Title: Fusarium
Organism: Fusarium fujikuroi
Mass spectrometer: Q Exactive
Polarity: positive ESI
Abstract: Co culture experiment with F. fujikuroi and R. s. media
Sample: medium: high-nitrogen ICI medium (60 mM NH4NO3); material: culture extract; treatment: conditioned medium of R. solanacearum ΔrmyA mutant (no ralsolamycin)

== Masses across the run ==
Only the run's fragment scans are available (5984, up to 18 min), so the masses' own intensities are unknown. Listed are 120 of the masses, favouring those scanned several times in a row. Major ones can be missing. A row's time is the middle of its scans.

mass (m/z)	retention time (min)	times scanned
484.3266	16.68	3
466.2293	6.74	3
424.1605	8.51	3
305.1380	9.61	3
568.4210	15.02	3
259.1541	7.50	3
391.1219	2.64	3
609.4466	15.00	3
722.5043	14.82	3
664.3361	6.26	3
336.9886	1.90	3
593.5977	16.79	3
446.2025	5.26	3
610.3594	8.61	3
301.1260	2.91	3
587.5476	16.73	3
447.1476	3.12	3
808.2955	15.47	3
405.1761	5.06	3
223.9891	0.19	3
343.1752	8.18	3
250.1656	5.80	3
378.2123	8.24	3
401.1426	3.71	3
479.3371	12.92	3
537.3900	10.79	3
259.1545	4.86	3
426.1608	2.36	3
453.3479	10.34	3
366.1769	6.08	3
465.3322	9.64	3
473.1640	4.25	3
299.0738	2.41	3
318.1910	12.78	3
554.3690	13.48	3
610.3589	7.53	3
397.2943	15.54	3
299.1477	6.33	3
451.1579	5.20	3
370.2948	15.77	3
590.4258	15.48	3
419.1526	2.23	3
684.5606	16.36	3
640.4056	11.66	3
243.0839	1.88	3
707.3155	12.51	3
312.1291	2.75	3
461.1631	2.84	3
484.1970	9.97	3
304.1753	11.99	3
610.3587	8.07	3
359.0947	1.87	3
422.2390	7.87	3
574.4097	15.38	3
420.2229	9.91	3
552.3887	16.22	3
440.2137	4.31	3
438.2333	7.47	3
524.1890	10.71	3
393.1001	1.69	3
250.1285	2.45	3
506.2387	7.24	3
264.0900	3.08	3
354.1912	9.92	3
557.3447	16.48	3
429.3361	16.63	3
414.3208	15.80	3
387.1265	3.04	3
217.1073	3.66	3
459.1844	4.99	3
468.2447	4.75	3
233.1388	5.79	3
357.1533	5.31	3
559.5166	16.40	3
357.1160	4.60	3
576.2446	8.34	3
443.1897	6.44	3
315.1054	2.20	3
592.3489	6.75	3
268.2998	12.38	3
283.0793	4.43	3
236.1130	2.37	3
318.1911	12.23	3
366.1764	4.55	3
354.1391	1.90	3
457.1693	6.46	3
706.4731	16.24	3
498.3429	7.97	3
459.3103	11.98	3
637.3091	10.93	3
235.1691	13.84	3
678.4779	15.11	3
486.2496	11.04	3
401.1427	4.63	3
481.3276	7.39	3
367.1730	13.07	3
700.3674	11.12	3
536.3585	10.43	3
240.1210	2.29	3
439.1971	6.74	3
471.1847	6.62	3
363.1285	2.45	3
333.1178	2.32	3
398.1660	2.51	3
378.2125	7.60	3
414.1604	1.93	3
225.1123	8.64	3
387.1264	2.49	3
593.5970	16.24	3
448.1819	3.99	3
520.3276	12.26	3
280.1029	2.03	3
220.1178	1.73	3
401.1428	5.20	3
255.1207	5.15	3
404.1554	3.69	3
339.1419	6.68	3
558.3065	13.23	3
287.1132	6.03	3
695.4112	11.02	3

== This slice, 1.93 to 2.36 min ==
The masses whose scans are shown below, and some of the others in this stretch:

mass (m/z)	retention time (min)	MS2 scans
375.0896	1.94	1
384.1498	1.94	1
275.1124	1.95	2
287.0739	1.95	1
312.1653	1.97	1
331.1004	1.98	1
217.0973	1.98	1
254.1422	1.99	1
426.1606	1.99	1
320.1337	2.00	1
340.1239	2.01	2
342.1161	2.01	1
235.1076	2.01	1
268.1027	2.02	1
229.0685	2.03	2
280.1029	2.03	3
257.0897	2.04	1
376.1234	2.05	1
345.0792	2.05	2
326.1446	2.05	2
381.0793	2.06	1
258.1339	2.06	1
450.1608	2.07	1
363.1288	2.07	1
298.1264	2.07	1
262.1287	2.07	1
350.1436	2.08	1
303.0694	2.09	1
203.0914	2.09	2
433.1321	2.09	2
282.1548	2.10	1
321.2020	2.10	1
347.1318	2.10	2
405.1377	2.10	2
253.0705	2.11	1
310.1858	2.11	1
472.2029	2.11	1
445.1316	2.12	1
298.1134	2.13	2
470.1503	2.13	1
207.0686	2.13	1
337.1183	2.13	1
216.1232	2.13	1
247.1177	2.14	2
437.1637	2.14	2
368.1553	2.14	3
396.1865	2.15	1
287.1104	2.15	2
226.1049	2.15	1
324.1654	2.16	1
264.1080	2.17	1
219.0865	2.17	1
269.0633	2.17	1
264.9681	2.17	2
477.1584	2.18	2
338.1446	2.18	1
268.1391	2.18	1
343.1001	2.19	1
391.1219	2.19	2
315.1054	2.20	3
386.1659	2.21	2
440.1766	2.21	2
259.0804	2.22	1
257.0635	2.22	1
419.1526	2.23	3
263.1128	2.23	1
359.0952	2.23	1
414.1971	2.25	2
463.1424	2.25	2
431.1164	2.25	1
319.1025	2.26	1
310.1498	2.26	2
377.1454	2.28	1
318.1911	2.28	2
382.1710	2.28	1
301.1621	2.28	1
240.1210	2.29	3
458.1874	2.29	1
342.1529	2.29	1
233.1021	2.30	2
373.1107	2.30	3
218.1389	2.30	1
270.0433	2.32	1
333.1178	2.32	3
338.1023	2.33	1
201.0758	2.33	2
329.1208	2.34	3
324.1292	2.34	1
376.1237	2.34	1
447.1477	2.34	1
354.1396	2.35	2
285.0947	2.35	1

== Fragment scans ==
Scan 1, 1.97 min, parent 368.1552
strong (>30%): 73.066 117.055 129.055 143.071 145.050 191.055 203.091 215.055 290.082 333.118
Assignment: Best ion formula, uncertain: C14H26NO10+.
Fragment ions: m/z 333.118 C14H21O9+ | m/z 203.091 C9H15O5+ | m/z 191.055 C7H11O6+ | m/z 145.050 C6H9O4+ | m/z 129.055 C6H9O3+ | m/z 117.055 C5H9O3+ | m/z 73.066 C4H9O+

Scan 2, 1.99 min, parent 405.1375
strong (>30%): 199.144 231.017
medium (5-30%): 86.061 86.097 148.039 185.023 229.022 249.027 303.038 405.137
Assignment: Fragments with one fitting formula: 86.097 C5H12N+, 86.061 C4H8NO+. Often a marker: 86.097 (leucine or isoleucine immonium); isomers are possible.

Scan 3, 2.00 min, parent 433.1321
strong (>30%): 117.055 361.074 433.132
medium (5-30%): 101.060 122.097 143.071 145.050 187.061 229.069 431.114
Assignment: Fragments with one fitting formula: 122.097 C8H12N+, 117.055 C5H9O3+, 101.060 C5H9O2+.

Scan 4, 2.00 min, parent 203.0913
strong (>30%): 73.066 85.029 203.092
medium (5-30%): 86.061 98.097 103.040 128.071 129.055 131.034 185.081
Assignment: Best ion formula, uncertain: C9H15O5+. This spectrum alone may not be enough to confirm it.
Fragment ions: m/z 203.092 precursor | m/z 185.081 C9H13O4+ | m/z 131.034 C5H7O4+ | m/z 129.055 C6H9O3+ | m/z 103.040 C4H7O3+ | m/z 85.029 C4H5O2+ | m/z 73.066 C4H9O+

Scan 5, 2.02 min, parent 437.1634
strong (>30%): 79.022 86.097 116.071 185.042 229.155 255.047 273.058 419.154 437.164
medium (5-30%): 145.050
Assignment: Mass differences fit H2O to 419.154. Fragments with one fitting formula: 116.071 C5H10NO2+, 86.097 C5H12N+. Often a marker: 86.097 (leucine or isoleucine immonium); isomers are possible.

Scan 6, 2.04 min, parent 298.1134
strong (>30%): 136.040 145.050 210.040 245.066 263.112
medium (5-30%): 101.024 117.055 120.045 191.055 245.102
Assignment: Fragments with one fitting formula: 117.055 C5H9O3+, 101.024 C4H5O3+.

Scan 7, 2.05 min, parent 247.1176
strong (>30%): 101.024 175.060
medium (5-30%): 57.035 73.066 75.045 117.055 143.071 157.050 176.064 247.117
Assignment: Fragments with one fitting formula: 117.055 C5H9O3+, 101.024 C4H5O3+, 75.045 C3H7O2+, 73.066 C4H9O+, 57.035 C3H5O+.

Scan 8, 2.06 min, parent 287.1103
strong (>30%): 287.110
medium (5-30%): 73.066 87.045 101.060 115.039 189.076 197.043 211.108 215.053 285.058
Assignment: C11H20NaO7+; most likely C11H20O7 as [M+Na]+. No structure assigned. This ion alone may not settle the call.
Fragment ions: m/z 287.110 precursor | m/z 215.053 C7H12NaO6+ | m/z 197.043 C7H10NaO5+ | m/z 189.076 C8H13O5+ | m/z 115.039 C5H7O3+ | m/z 101.060 C5H9O2+ | m/z 87.045 C4H7O2+ | m/z 73.066 C4H9O+

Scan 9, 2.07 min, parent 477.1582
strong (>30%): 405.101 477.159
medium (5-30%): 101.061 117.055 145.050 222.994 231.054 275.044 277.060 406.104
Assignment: Fragments with one fitting formula: 117.055 C5H9O3+, 101.061 C5H9O2+.

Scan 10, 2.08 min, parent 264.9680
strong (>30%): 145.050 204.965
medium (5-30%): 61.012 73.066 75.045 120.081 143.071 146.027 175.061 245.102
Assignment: Unknown.

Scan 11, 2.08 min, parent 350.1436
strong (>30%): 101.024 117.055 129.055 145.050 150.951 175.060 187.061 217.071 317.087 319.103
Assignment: Best ion formula, uncertain: C14H24NO9+. This ion alone may not settle the call.
Fragment ions: m/z 319.103 C13H19O9+ | m/z 217.071 C9H13O6+ | m/z 187.061 C8H11O5+ | m/z 175.060 C7H11O5+ | m/z 145.050 C6H9O4+ | m/z 129.055 C6H9O3+ | m/z 117.055 C5H9O3+ | m/z 101.024 C4H5O3+

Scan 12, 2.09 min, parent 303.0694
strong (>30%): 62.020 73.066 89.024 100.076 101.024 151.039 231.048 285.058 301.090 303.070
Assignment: Fragments with one fitting formula: 101.024 C4H5O3+, 100.076 C5H10NO+, 89.024 C3H5O3+, 73.066 C4H9O+.

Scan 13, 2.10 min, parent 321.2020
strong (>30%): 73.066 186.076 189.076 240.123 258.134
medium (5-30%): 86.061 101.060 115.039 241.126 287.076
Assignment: Fragments with one fitting formula: 115.039 C5H7O3+, 101.060 C5H9O2+, 86.061 C4H8NO+, 73.066 C4H9O+. Tentative formulas, best first: C14H29N2O6+ 0.35.

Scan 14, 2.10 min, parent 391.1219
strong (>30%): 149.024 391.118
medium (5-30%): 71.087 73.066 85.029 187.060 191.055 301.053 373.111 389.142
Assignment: C14H24NaO11+; most likely C14H24O11 as [M+Na]+. No structure assigned. This ion alone may not settle the call.
Fragment ions: m/z 391.118 precursor | m/z 373.111 C14H22NaO10+ | m/z 301.053 C10H14NaO9+ | m/z 191.055 C7H11O6+ | m/z 187.060 C8H11O5+ | m/z 149.024 C8H5O3+ | m/z 85.029 C4H5O2+ | m/z 73.066 C4H9O+ | m/z 71.087 C5H11+

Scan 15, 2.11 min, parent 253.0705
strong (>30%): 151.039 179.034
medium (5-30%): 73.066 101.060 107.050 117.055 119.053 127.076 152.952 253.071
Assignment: Tentative formulas, best first: C12H13O6+ 0.75. The first would be C12H12O6 as [M+H]+. Assuming C12H13O6+: fragment formulas: 179.034 C9H7O4+, 151.039 C8H7O3+, 117.055 C5H9O3+, 107.050 C7H7O+, 101.060 C5H9O2+, 73.066 C4H9O+.

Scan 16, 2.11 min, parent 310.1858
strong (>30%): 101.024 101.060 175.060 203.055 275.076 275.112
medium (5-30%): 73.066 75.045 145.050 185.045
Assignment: Fragments with one fitting formula: 101.060 C5H9O2+, 101.024 C4H5O3+, 75.045 C3H7O2+, 73.066 C4H9O+.

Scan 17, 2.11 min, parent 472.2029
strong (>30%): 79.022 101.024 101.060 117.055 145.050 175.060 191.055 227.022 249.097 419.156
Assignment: Fragments with one fitting formula: 117.055 C5H9O3+, 101.060 C5H9O2+, 101.024 C4H5O3+.

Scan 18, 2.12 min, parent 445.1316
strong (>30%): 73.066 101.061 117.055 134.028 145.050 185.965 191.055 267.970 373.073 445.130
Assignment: Tentative formulas, best first: C19H26KN4O4S+ 0.69. The first would be C19H26N4O4S as [M+K]+. Assuming C19H26KN4O4S+: peaks explained: 373.073 C15H18KN4O3S+, 134.028 C4H8NO2S+, 117.055 C5H9O3+, 101.061 C5H9O2+, 73.066 C4H9O+.

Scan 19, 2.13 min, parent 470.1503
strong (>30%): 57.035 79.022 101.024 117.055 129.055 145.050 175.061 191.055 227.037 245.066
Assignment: Tentative formulas, best first: C17H28NO14+ 0.79; C21H28NO9S+ 0.09. Assuming C17H28NO14+: fragment formulas: 245.066 C10H13O7+, 191.055 C7H11O6+, 175.061 C7H11O5+, 145.050 C6H9O4+, 129.055 C6H9O3+, 117.055 C5H9O3+, 101.024 C4H5O3+, 57.035 C3H5O+.

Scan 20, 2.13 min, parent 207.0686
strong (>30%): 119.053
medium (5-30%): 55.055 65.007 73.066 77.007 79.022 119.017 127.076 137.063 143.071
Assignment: Best ion formula, uncertain: C8H15O4S+.
Fragment ions: m/z 137.063 C5H13O2S+ | m/z 127.076 C7H11O2+ | m/z 119.053 C5H11OS+ | m/z 119.017 C4H7O2S+ | m/z 79.022 C2H7OS+ | m/z 77.007 C2H5OS+ | m/z 73.066 C4H9O+ | m/z 65.007 CH5OS+ | m/z 55.055 C4H7+

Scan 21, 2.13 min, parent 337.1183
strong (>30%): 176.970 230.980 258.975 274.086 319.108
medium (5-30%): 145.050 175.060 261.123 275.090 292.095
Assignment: Best ion formula, uncertain: C19H17N2O4+.
Fragment ions: m/z 319.108 C19H15N2O3+ | m/z 274.086 C18H12NO2+ | m/z 145.050 C6H9O4+

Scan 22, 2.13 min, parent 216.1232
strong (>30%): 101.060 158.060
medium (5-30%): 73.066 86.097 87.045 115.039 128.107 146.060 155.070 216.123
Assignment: Best ion formula, uncertain: C10H18NO4+.
Fragment ions: m/z 216.123 precursor | m/z 155.070 C8H11O3+ | m/z 146.060 C9H8NO+ | m/z 128.107 C7H14NO+ | m/z 115.039 C5H7O3+ | m/z 101.060 C5H9O2+ | m/z 87.045 C4H7O2+ | m/z 86.097 C5H12N+ | m/z 73.066 C4H9O+

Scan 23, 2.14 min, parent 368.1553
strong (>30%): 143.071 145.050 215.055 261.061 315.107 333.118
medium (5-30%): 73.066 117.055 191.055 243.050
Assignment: Best ion formula, uncertain: C14H26NO10+.
Fragment ions: m/z 333.118 C14H21O9+ | m/z 315.107 C14H19O8+ | m/z 191.055 C7H11O6+ | m/z 145.050 C6H9O4+ | m/z 117.055 C5H9O3+ | m/z 73.066 C4H9O+

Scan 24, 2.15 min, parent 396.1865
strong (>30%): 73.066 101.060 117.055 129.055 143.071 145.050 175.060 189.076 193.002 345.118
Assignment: Best ion formula, uncertain: C16H30NO10+. This ion alone may not settle the call.
Fragment ions: m/z 189.076 C8H13O5+ | m/z 175.060 C7H11O5+ | m/z 145.050 C6H9O4+ | m/z 129.055 C6H9O3+ | m/z 117.055 C5H9O3+ | m/z 101.060 C5H9O2+ | m/z 73.066 C4H9O+

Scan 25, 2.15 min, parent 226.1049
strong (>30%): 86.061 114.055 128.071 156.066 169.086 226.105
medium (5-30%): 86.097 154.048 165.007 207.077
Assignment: Best ion formula, uncertain: C9H17NNaO4+. This ion alone may not settle the call.
Fragment ions: m/z 226.105 precursor | m/z 169.086 C9H13O3+ | m/z 156.066 C7H10NO3+ | m/z 154.048 C5H9NNaO3+ | m/z 128.071 C6H10NO2+ | m/z 114.055 C5H8NO2+ | m/z 86.097 C5H12N+ | m/z 86.061 C4H8NO+

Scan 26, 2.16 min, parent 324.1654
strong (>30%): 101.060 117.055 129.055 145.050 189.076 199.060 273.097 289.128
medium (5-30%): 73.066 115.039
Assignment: C13H26NO8+; most likely C13H22O8 as [M+NH4]+. No structure assigned.
Fragment ions: m/z 289.128 C13H21O7+ | m/z 189.076 C8H13O5+ | m/z 145.050 C6H9O4+ | m/z 129.055 C6H9O3+ | m/z 117.055 C5H9O3+ | m/z 115.039 C5H7O3+ | m/z 101.060 C5H9O2+ | m/z 73.066 C4H9O+

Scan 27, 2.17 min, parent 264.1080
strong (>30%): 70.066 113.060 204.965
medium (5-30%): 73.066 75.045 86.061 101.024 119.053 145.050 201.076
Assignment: Fragments with one fitting formula: 101.024 C4H5O3+, 86.061 C4H8NO+, 75.045 C3H7O2+, 73.066 C4H9O+, 70.066 C4H8N+. Often a marker: 70.066 (proline immonium); isomers are possible.

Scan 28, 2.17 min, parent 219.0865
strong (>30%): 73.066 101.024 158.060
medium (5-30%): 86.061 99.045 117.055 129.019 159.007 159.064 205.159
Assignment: C9H15O6+; most likely C9H14O6 as [M+H]+. No structure assigned.
Fragment ions: m/z 129.019 C5H5O4+ | m/z 117.055 C5H9O3+ | m/z 101.024 C4H5O3+ | m/z 99.045 C5H7O2+ | m/z 73.066 C4H9O+

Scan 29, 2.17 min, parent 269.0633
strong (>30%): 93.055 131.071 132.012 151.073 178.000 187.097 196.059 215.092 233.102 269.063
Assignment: Fragments with one fitting formula: 93.055 C3H9O3+.

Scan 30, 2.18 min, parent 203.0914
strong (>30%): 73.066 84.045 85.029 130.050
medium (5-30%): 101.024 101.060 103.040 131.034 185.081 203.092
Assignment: Best ion formula, uncertain: C9H15O5+. This ion alone may not settle the call.
Fragment ions: m/z 203.092 precursor | m/z 185.081 C9H13O4+ | m/z 131.034 C5H7O4+ | m/z 103.040 C4H7O3+ | m/z 101.060 C5H9O2+ | m/z 101.024 C4H5O3+ | m/z 85.029 C4H5O2+ | m/z 73.066 C4H9O+

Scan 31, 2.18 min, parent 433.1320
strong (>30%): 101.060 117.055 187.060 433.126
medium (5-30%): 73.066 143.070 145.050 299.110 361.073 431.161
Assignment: Fragments with one fitting formula: 117.055 C5H9O3+, 101.060 C5H9O2+, 73.066 C4H9O+.

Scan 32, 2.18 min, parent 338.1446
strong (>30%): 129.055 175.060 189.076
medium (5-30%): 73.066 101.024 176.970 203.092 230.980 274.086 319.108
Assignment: Best ion formula, uncertain: C13H24NO9+.
Fragment ions: m/z 203.092 C9H15O5+ | m/z 189.076 C8H13O5+ | m/z 175.060 C7H11O5+ | m/z 129.055 C6H9O3+ | m/z 101.024 C4H5O3+ | m/z 73.066 C4H9O+

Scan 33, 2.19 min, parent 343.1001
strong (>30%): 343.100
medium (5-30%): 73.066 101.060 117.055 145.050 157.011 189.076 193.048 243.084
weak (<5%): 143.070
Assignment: Fragments with one fitting formula: 117.055 C5H9O3+, 101.060 C5H9O2+, 73.066 C4H9O+.

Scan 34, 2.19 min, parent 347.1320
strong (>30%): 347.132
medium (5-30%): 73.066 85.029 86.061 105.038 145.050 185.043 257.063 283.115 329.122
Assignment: Mass differences fit H2O to 329.122. Fragments with one fitting formula: 86.061 C4H8NO+, 85.029 C4H5O2+, 73.066 C4H9O+.

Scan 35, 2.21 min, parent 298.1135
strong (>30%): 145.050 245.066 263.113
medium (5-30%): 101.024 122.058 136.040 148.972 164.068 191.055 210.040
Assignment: Best ion formula, uncertain: C10H20NO9+. This ion alone may not settle the call.
Fragment ions: m/z 245.066 C10H13O7+ | m/z 210.040 C9H8NO5+ | m/z 191.055 C7H11O6+ | m/z 145.050 C6H9O4+ | m/z 136.040 C7H6NO2+ | m/z 101.024 C4H5O3+

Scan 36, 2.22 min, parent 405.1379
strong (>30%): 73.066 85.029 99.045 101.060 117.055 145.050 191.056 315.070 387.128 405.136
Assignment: Mass differences fit H2O to 387.128. Fragments with one fitting formula: 117.055 C5H9O3+, 101.060 C5H9O2+, 99.045 C5H7O2+, 85.029 C4H5O2+, 73.066 C4H9O+.

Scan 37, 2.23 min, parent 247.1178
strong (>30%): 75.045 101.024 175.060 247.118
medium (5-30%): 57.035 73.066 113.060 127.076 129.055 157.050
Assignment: Fragments with one fitting formula: 101.024 C4H5O3+, 75.045 C3H7O2+, 73.066 C4H9O+, 57.035 C3H5O+.

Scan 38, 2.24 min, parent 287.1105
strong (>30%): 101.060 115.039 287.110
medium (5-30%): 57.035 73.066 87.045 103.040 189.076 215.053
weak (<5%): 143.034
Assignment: Fragments with one fitting formula: 115.039 C5H7O3+, 103.040 C4H7O3+, 101.060 C5H9O2+, 87.045 C4H7O2+, 73.066 C4H9O+, 57.035 C3H5O+. Tentative formulas, best first: C11H20NaO7+ 0.16.

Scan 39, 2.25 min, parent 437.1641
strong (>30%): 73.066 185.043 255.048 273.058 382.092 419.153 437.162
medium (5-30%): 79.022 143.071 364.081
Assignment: Appears at about the same time as scan 28, and together they fit one molecule, C9H14O6, as [M+H]+ there and [2M+H]+ here. Going by this scan only: Fragments with one fitting formula: 73.066 C4H9O+.

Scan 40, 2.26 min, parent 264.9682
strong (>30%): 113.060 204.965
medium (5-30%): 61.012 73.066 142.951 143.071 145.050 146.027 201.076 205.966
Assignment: No confident match or formula.

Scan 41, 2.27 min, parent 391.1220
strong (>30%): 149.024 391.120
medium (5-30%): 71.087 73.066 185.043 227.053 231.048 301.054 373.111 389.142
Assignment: Best ion formula, uncertain: C14H24NaO11+. This ion alone may not settle the call.
Fragment ions: m/z 391.120 precursor | m/z 373.111 C14H22NaO10+ | m/z 301.054 C10H14NaO9+ | m/z 231.048 C7H12NaO7+ | m/z 227.053 C8H12NaO6+ | m/z 185.043 C6H10NaO5+ | m/z 149.024 C8H5O3+ | m/z 73.066 C4H9O+ | m/z 71.087 C5H11+

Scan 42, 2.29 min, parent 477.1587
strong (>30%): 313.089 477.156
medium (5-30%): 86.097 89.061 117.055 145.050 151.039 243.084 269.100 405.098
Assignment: Fragments with one fitting formula: 117.055 C5H9O3+, 89.061 C4H9O2+, 86.097 C5H12N+. Often a marker: 89.061 (polyethylene glycol unit), 86.097 (leucine or isoleucine immonium); isomers are possible.

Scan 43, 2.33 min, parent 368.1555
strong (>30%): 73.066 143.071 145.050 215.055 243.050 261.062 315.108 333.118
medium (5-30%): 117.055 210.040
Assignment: Best ion formula, uncertain: C14H26NO10+. This scan alone may not settle the call.
Fragment ions: m/z 333.118 C14H21O9+ | m/z 315.108 C14H19O8+ | m/z 145.050 C6H9O4+ | m/z 117.055 C5H9O3+ | m/z 73.066 C4H9O+

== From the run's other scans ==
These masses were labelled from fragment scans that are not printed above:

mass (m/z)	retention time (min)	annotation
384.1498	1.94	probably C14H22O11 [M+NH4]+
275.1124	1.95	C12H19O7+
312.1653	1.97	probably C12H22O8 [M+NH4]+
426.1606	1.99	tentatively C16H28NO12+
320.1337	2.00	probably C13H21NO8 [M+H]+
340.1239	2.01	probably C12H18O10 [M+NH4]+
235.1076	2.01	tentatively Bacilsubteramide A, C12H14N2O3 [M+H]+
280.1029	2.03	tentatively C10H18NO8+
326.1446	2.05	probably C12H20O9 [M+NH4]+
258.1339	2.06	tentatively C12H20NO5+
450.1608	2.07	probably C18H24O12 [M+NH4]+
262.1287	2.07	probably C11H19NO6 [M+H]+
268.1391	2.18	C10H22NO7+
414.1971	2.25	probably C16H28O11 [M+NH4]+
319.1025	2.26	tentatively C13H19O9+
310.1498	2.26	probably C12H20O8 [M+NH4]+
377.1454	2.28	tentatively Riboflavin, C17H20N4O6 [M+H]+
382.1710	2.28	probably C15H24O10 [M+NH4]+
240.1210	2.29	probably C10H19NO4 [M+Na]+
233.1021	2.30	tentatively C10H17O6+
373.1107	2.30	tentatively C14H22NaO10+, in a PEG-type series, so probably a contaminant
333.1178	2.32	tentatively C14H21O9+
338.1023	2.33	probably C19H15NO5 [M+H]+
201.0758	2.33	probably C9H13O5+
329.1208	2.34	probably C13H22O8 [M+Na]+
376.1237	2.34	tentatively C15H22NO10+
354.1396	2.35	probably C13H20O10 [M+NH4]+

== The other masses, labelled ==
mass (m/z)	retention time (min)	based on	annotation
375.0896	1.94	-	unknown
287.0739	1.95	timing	probably [M+H-2H2O]+ of the molecule that gives 340.1239 (C12H18O10)
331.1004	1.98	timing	probably [M+Na]+ of the molecule that gives 326.1446 (C12H20O9)
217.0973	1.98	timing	probably [M+H-H2O]+ of the molecule that gives 235.1076 (tentatively Bacilsubteramide A)
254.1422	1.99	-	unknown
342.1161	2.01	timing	probably [M+Na]+ of the molecule that gives 320.1337 (C13H21NO8)
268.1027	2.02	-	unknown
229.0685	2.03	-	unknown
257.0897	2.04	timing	probably [M+Na]+ of the molecule that gives 235.1076 (tentatively Bacilsubteramide A)
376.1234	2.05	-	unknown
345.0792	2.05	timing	probably [M+Na]+ of the molecule that gives 340.1239 (C12H18O10)
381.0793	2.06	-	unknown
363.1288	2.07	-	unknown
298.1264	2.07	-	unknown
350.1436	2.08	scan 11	tentatively C14H24NO9+
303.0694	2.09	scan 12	unknown
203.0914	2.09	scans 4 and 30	tentatively C9H15O5+
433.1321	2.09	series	probably an ethoxylated polymer, one of a series 44.026 Da apart in neutral mass
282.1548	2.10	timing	probably [M+NH4]+ of the molecule that gives 287.1104 (C11H20O7)
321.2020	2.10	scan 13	unknown
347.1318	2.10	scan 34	unknown
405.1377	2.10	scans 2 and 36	unknown
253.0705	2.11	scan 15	unknown
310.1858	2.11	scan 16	unknown
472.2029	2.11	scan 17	unknown
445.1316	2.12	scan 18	unknown
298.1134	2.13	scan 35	tentatively C10H20NO9+
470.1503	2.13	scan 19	unknown
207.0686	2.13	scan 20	tentatively C8H15O4S+
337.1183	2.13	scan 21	tentatively C19H17N2O4+
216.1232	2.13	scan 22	tentatively C10H18NO4+
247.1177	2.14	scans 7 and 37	unknown
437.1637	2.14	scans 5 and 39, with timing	probably [2M+H]+ of the molecule that gives 219.0865 (C9H14O6)
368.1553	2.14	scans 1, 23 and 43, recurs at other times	tentatively C14H26NO10+ (perhaps background, or a peak's tail)
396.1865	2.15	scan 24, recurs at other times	tentatively C16H30NO10+ (perhaps background, or a peak's tail)
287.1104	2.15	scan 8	probably C11H20O7 [M+Na]+
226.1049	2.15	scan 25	tentatively C9H17NNaO4+
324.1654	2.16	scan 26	probably C13H22O8 [M+NH4]+
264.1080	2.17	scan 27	unknown
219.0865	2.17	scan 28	probably C9H14O6 [M+H]+
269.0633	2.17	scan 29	unknown
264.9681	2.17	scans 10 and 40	unknown
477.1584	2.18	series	probably an ethoxylated polymer, one of a series 44.026 Da apart in neutral mass
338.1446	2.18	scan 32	tentatively C13H24NO9+
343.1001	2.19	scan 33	unknown
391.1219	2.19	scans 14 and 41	probably C14H24O11 [M+Na]+
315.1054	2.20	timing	probably [M+Na]+ of the molecule that gives 310.1498 (C12H20O8)
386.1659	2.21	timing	probably [M+NH4]+ of the molecule that gives 391.1219 (C14H24O11)
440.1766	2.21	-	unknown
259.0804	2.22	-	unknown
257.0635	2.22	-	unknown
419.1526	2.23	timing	probably [M+Na]+ of the molecule that gives 414.1971 (C16H28O11)
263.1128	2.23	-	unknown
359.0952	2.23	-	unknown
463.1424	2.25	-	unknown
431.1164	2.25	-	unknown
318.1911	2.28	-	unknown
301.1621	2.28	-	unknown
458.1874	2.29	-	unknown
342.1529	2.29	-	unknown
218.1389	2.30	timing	probably [M+H]+ of the molecule that gives 240.1210 (C10H19NO4)
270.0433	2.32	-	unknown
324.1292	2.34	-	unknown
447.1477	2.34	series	probably an ethoxylated polymer, one of a series 44.026 Da apart in neutral mass
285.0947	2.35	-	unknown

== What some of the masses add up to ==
- At 2.00 min, 2 masses probably come from one molecule, C13H21NO8: 320.1337 [M+H]+ and 342.1161 [M+Na]+.
- At 2.01 min, 3 masses probably come from one molecule, C12H18O10: 340.1239 [M+NH4]+, 345.0792 [M+Na]+ and 287.0739 [M+H-2H2O]+.
- At 2.01 min, 3 masses probably come from one molecule, tentatively Bacilsubteramide A (C12H14N2O3): 235.1076 [M+H]+, 257.0897 [M+Na]+ and 217.0973 [M+H-H2O]+.
- At 2.05 min, 2 masses probably come from one molecule, C12H20O9: 326.1446 [M+NH4]+ and 331.1004 [M+Na]+.
- At 2.15 min, 2 masses probably come from one molecule, C11H20O7: 287.1104 [M+Na]+ and 282.1548 [M+NH4]+.
- At 2.17 min, 2 masses probably come from one molecule, C9H14O6: 219.0865 [M+H]+ and 437.1637 [2M+H]+.
- At 2.19 min, 2 masses probably come from one molecule, C14H24O11: 391.1219 [M+Na]+ and 386.1659 [M+NH4]+.
- At 2.25 min, 2 masses probably come from one molecule, C16H28O11: 414.1971 [M+NH4]+ and 419.1526 [M+Na]+.
- At 2.26 min, 2 masses probably come from one molecule, C12H20O8: 310.1498 [M+NH4]+ and 315.1054 [M+Na]+.
- At 2.29 min, 2 masses probably come from one molecule, C10H19NO4: 240.1210 [M+Na]+ and 218.1389 [M+H]+.